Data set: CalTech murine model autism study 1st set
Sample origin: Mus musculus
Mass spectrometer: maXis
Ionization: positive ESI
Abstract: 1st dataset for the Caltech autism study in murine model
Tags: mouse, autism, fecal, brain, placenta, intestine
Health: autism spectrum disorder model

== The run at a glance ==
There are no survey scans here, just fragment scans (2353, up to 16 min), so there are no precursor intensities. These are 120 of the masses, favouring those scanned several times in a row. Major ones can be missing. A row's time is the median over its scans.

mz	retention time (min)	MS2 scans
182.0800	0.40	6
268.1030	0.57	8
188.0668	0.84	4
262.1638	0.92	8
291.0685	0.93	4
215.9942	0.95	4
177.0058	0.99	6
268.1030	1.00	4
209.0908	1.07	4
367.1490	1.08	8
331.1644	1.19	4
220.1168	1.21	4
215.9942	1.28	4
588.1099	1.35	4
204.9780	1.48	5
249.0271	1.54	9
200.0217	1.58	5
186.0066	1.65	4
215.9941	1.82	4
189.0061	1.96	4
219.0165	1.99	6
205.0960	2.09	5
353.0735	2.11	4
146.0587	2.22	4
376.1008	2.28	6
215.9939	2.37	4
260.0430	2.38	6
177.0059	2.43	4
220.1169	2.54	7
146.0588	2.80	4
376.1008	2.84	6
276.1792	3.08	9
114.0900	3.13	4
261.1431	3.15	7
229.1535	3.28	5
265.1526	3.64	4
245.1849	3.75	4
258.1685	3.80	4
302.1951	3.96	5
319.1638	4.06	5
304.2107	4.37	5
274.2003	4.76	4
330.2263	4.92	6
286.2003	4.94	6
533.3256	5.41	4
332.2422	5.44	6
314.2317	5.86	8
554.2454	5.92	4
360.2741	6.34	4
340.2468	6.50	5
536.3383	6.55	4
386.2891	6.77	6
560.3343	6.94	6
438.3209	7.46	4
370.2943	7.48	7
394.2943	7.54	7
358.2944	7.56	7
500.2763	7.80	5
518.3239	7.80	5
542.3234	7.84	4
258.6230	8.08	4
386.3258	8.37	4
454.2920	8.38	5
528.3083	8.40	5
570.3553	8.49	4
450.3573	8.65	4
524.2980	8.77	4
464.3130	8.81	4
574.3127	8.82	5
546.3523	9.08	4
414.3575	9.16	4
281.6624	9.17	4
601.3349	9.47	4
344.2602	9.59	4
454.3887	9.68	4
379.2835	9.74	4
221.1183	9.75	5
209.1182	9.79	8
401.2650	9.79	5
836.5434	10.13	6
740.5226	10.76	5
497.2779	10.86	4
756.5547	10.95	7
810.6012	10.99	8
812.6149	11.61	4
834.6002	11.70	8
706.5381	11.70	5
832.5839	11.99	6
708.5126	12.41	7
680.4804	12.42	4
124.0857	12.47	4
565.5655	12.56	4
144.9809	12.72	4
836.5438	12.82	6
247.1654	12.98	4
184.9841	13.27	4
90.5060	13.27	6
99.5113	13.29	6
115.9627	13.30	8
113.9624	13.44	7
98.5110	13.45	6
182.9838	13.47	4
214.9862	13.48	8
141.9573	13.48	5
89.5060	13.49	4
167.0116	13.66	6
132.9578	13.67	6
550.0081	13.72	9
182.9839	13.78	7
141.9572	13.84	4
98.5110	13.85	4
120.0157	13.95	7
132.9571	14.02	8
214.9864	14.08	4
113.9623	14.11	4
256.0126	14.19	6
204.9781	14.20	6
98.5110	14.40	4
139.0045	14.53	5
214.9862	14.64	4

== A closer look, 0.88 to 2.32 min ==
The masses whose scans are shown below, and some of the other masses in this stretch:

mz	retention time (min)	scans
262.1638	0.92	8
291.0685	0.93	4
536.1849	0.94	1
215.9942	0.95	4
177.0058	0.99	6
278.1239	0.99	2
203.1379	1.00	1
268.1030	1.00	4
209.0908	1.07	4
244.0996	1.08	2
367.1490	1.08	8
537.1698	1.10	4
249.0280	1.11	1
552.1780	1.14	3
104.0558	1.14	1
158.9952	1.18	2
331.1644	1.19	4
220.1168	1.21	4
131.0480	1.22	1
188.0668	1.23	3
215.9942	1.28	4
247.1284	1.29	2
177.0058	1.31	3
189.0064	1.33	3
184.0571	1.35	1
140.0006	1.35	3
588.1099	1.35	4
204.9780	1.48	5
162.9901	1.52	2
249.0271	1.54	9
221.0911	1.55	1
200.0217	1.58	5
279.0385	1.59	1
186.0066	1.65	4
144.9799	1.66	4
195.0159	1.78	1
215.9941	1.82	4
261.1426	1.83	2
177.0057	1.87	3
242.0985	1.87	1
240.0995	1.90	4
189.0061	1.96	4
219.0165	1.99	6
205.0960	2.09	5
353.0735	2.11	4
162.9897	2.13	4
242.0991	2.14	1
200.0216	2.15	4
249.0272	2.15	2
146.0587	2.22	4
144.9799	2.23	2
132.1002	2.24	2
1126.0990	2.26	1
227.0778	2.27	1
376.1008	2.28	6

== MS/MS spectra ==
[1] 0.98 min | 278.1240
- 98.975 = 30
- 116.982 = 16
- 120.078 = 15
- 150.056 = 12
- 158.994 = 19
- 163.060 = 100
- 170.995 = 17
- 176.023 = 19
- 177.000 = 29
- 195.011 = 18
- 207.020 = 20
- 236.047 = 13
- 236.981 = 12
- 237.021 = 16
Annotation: [M+H]+ of C12H15N5O3; best candidate, uncertain: Queuine, Nc1nc2[nH]cc(CNC3C=CC(O)C3O)c2c(=O)[nH]1. Much of the strong signal is not assigned to this ion.

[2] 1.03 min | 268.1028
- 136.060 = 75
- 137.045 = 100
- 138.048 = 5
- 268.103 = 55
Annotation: [M+H]+ of C10H13N5O4, probably Adenosine, Nc1ncnc2c1ncn2C1OC(CO)C(O)C1O.
Possible structures for C10H13N5O4 [M+H]+ (probability): Adenosine, Nc1ncnc2c1ncn2C1OC(CO)C(O)C1O, p=80%; not listed, p=20%
Annotated peaks: 268.103 C10H14N5O4+ precursor; 137.045 C5H5N4O+; 136.060 C5H6N5+ protonated adenine

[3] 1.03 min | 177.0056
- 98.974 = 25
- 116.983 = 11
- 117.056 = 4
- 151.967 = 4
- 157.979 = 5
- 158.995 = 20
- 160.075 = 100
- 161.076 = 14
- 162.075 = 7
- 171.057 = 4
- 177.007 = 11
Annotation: Reads as inorganic or metal-containing ion. A better scan would help confirm this.

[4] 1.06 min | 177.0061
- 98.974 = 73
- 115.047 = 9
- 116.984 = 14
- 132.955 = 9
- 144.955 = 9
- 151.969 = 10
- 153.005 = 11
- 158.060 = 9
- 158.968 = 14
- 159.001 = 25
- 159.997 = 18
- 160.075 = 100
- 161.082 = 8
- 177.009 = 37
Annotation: Reads as inorganic or metal-containing ion. A better scan would help confirm this.

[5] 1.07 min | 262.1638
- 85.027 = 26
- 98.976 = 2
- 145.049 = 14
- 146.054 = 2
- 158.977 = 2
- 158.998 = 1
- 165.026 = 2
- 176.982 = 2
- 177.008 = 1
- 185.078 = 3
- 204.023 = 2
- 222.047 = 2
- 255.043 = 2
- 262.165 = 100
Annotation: Ion formula probably C12H24NO5+.
Annotated peaks: 262.165 C12H24NO5+ precursor; 145.049 C6H9O4+; 85.027 C4H5O2+

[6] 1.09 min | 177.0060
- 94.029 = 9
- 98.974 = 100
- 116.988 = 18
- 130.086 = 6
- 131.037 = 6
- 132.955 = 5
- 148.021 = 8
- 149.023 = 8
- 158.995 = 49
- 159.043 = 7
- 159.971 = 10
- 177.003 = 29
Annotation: Reads as metal adduct ion.

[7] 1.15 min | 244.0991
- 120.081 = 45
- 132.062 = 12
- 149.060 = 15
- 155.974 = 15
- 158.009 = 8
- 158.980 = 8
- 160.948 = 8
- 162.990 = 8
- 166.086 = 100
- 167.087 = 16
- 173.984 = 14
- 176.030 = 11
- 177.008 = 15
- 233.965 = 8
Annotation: Ion formula probably C11H18NO3S+.
Annotated peaks: 166.086 C9H12NO2+; 120.081 C8H10N+

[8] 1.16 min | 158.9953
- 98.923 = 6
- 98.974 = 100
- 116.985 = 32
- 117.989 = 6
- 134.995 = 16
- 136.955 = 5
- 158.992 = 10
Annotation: Reads as inorganic or metal-containing ion.

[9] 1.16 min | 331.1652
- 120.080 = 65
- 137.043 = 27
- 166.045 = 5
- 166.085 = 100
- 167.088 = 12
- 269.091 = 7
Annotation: [2M+H]+ of C9H11NO2; best candidate, uncertain: Phenylalanine, NC(Cc1ccccc1)C(=O)O. This ion alone may not settle the call.
Annotated peaks: 269.091 C15H13N2O3+; 166.085 C9H12NO2+; 120.080 C8H10N+

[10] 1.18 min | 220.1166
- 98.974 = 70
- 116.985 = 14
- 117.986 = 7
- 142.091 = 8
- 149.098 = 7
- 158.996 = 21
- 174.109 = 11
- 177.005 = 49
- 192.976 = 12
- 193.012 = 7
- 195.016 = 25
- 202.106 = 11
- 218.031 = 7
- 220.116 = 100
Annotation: The ion is C9H18NO5+. A better scan would help confirm this. Much of the strong signal is not assigned to this ion.

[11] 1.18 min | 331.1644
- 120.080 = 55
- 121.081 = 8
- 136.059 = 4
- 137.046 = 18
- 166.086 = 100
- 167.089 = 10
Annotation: Ion formula probably C18H23N2O4+. This ion alone may not settle the call.

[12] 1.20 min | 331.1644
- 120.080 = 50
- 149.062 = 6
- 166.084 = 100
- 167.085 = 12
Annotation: [2M+H]+ of C9H11NO2, probably Phenylalanine, NC(Cc1ccccc1)C(=O)O. Likely class: Carboxylic acids and derivatives. This ion alone may not settle the call.
Annotated peaks: 167.085 C13H11+; 166.084 C9H12NO2+; 120.080 C8H10N+ phenylalanine immonium

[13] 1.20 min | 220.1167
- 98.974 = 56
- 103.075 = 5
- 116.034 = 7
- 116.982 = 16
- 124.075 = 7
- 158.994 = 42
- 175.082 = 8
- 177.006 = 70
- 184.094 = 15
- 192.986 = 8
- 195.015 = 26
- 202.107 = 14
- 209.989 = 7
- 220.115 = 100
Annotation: The ion is C9H18NO5+. Much of the strong signal is not assigned to this ion.

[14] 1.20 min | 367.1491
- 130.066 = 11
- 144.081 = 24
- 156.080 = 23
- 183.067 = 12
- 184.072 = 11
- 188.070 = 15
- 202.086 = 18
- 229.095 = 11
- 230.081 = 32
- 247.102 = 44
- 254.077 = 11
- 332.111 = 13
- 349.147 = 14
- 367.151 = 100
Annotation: Losses from the precursor: H2O + NH3 to 332.111. By mass alone: 156.080 C11H10N+. No formula scored well. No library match.

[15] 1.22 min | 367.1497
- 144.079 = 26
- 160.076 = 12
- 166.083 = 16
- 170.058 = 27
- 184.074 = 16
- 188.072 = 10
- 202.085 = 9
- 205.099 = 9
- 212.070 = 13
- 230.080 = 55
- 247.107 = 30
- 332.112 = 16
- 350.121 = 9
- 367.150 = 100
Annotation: Losses from the precursor: NH3 to 350.121, H2O + NH3 to 332.112. By mass alone: 144.079 C10H10N+. No formula scored well. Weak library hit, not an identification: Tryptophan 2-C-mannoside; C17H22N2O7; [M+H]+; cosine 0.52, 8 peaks.

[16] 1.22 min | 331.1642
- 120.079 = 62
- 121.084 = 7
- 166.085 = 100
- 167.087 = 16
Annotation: [2M+H]+ of C9H11NO2, probably Phenylalanine, NC(Cc1ccccc1)C(=O)O. Likely class: Carboxylic acids and derivatives. This ion alone may not settle the call.
Annotated peaks: 166.085 C9H12NO2+

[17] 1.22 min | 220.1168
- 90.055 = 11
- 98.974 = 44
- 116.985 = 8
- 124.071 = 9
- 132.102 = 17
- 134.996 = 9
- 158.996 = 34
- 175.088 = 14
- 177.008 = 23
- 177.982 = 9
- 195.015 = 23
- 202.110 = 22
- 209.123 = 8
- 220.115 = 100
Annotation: Ion formula probably C9H18NO5+. Much of the strong signal is not assigned to this ion.

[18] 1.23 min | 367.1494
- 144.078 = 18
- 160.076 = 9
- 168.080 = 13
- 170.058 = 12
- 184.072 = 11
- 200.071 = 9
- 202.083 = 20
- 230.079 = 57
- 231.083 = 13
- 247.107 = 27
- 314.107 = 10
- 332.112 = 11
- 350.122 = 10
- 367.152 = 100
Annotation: Losses from the precursor: NH3 to 350.122, H2O + NH3 to 332.112. No formula scored well. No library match.

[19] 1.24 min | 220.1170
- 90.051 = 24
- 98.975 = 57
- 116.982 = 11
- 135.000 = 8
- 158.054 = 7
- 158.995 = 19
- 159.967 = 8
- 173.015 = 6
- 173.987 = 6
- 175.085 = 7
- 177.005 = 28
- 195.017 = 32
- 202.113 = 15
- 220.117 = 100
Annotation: The ion is C9H18NO5+. A better scan would help confirm this. Much of the strong signal is not assigned to this ion.

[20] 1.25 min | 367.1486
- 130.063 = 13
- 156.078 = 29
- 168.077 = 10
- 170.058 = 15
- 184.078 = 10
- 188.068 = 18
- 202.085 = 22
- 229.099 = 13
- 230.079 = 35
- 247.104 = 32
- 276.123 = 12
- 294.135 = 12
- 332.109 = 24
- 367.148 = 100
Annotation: Likely formula C17H22N2O7 ([M+H]+, ion C17H23N2O7+).
Possible structures for C17H22N2O7 [M+H]+ (probability): 1-beta-D-Glucopyranosyl-L-tryptophan, NC(Cc1cn(C2OC(CO)C(O)C(O)C2O)c2ccccc12)C(=O)O, p=34%; Tryptophan 2-C-mannoside, NC(Cc1c(C2OC(CO)C(O)C(O)C2O)[nH]c2ccccc12)C(=O)O, p=16%; not listed, p=50%
Annotated peaks: 367.148 C17H23N2O7+ precursor; 332.109 C17H18NO6+; 230.079 C13H12NO3+; 202.085 C12H12NO2+; 170.058 C11H8NO+; 168.077 C9H12O3+•; 130.063 C9H8N+

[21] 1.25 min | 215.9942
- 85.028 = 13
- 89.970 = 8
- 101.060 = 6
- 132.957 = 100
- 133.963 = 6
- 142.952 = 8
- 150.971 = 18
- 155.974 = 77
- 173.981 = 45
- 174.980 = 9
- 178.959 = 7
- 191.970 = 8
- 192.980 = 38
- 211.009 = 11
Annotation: Reads as inorganic or metal-containing ion.

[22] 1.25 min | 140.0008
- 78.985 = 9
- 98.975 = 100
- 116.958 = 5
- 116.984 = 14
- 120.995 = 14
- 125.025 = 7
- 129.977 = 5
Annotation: Reads as inorganic or metal-containing ion.

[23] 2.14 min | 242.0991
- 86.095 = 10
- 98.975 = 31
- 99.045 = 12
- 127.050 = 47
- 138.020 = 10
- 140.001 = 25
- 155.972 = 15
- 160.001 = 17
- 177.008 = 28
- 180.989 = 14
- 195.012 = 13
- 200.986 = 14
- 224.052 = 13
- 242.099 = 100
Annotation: Ion formula probably C9H17NNaO5+. This ion alone may not settle the call. Much of the strong signal is not assigned to this ion.

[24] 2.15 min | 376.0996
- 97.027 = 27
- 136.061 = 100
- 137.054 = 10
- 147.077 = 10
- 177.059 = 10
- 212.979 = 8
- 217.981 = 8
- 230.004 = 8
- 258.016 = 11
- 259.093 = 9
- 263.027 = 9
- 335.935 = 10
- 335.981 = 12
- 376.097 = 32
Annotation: Ion formula probably C12H19N5O7P+. A better scan would help confirm this.
Possible structures for C12H18N5O7P [M+H]+ (probability): CCOP(=O)(O)OCC1OC(n2cnc3c(N)ncnc32)C(O)C1O, p=16%; not listed, p=84%
Annotated peaks: 376.097 C12H19N5O7P+ precursor; 259.093 C9H16N4O3P+; 137.054 C3H9N2O4+; 136.061 C5H6N5+; 97.027 C5H5O2+

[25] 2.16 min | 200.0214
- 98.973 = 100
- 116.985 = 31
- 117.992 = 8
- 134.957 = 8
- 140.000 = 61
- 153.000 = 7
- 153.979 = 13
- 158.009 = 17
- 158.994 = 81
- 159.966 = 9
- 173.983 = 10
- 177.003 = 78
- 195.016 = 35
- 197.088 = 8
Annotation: Likely calcium adduct ion: CaC6H10NO4+.

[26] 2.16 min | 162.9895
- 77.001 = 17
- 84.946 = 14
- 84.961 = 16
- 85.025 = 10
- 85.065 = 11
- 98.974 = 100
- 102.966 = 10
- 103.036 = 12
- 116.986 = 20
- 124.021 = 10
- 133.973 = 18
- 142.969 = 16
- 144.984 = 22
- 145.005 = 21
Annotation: Reads as inorganic or metal-containing ion.

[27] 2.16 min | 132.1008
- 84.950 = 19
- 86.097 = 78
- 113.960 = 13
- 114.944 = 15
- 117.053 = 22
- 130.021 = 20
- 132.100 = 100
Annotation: Ion formula probably C6H14NO2+. Possibly formed in the source.

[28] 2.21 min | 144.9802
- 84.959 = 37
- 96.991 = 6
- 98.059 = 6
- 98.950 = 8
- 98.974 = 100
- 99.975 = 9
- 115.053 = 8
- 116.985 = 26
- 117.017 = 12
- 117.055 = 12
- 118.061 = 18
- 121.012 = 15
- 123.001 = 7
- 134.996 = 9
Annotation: Reads as inorganic or metal-containing ion.

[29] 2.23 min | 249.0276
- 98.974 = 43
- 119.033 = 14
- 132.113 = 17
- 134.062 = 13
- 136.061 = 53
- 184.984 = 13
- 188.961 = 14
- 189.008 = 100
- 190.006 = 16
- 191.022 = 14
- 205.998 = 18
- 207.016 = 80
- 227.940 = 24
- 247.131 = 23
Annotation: Losses from the precursor: C2H2O to 207.016. No formula scored well. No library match.

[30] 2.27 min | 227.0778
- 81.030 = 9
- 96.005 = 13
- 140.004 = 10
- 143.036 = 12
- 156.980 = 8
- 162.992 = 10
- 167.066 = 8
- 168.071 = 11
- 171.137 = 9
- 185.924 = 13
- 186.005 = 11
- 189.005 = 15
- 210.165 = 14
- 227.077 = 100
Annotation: Ion formula probably C11H12N2NaO2+. This ion alone may not settle the call.

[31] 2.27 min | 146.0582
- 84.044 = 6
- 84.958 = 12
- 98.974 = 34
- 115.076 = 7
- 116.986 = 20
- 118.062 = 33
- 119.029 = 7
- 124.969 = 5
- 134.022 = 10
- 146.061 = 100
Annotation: Losses from the precursor: CO to 118.062. By mass alone: 84.044 C4H6NO+. Possible markers: 84.044 (glutamate or glutamine fragment). No formula scored well. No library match.

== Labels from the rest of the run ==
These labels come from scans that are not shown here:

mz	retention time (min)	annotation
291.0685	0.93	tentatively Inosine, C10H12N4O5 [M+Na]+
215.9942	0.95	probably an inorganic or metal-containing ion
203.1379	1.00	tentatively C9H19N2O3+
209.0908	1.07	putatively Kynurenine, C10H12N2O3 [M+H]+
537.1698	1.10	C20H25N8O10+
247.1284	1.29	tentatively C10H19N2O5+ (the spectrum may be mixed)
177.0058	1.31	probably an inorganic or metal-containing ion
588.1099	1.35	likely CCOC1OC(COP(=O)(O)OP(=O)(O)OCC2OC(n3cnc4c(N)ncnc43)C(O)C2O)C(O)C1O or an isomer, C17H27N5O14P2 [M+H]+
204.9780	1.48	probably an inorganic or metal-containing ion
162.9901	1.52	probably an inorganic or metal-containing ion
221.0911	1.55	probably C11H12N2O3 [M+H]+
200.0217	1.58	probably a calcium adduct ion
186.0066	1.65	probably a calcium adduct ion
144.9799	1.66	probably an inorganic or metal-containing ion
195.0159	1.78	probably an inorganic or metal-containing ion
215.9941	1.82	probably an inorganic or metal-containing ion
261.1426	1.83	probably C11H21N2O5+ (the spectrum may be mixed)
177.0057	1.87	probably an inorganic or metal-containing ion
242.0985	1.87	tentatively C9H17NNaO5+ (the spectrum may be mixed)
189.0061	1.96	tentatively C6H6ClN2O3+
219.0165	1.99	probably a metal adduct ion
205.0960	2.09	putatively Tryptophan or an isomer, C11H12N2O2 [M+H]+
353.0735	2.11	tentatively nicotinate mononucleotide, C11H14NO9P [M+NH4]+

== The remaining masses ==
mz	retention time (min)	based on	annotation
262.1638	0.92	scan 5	tentatively C12H24NO5+
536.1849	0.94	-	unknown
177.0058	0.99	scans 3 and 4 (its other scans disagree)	probably an inorganic or metal-containing ion
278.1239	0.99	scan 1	tentatively Queuine, C12H15N5O3 [M+H]+ (the spectrum may be mixed)
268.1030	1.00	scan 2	likely Adenosine, C10H13N5O4 [M+H]+
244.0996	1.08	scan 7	tentatively C11H18NO3S+
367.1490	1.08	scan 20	probably C17H22N2O7 [M+H]+
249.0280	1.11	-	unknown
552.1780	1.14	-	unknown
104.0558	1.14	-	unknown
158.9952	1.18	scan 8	probably an inorganic or metal-containing ion
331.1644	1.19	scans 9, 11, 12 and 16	likely Phenylalanine, C9H11NO2 [2M+H]+
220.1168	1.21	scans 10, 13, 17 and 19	probably C9H18NO5+ (the spectrum may be mixed)
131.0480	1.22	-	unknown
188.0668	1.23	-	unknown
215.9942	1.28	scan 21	probably an inorganic or metal-containing ion
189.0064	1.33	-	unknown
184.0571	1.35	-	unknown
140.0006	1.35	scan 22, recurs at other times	probably an inorganic or metal-containing ion (perhaps background, or a peak's tail)
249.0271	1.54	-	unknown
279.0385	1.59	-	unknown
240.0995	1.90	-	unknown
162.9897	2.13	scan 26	probably an inorganic or metal-containing ion
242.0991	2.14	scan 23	tentatively C9H17NNaO5+ (the spectrum may be mixed)
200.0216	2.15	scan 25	probably a calcium adduct ion
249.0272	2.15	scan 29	unknown
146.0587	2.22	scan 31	unknown
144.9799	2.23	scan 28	probably an inorganic or metal-containing ion
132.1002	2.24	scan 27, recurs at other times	tentatively C6H14NO2+ (perhaps background, or a peak's tail)
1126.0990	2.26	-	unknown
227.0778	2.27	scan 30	tentatively C11H12N2NaO2+
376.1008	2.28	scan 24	tentatively C12H19N5O7P+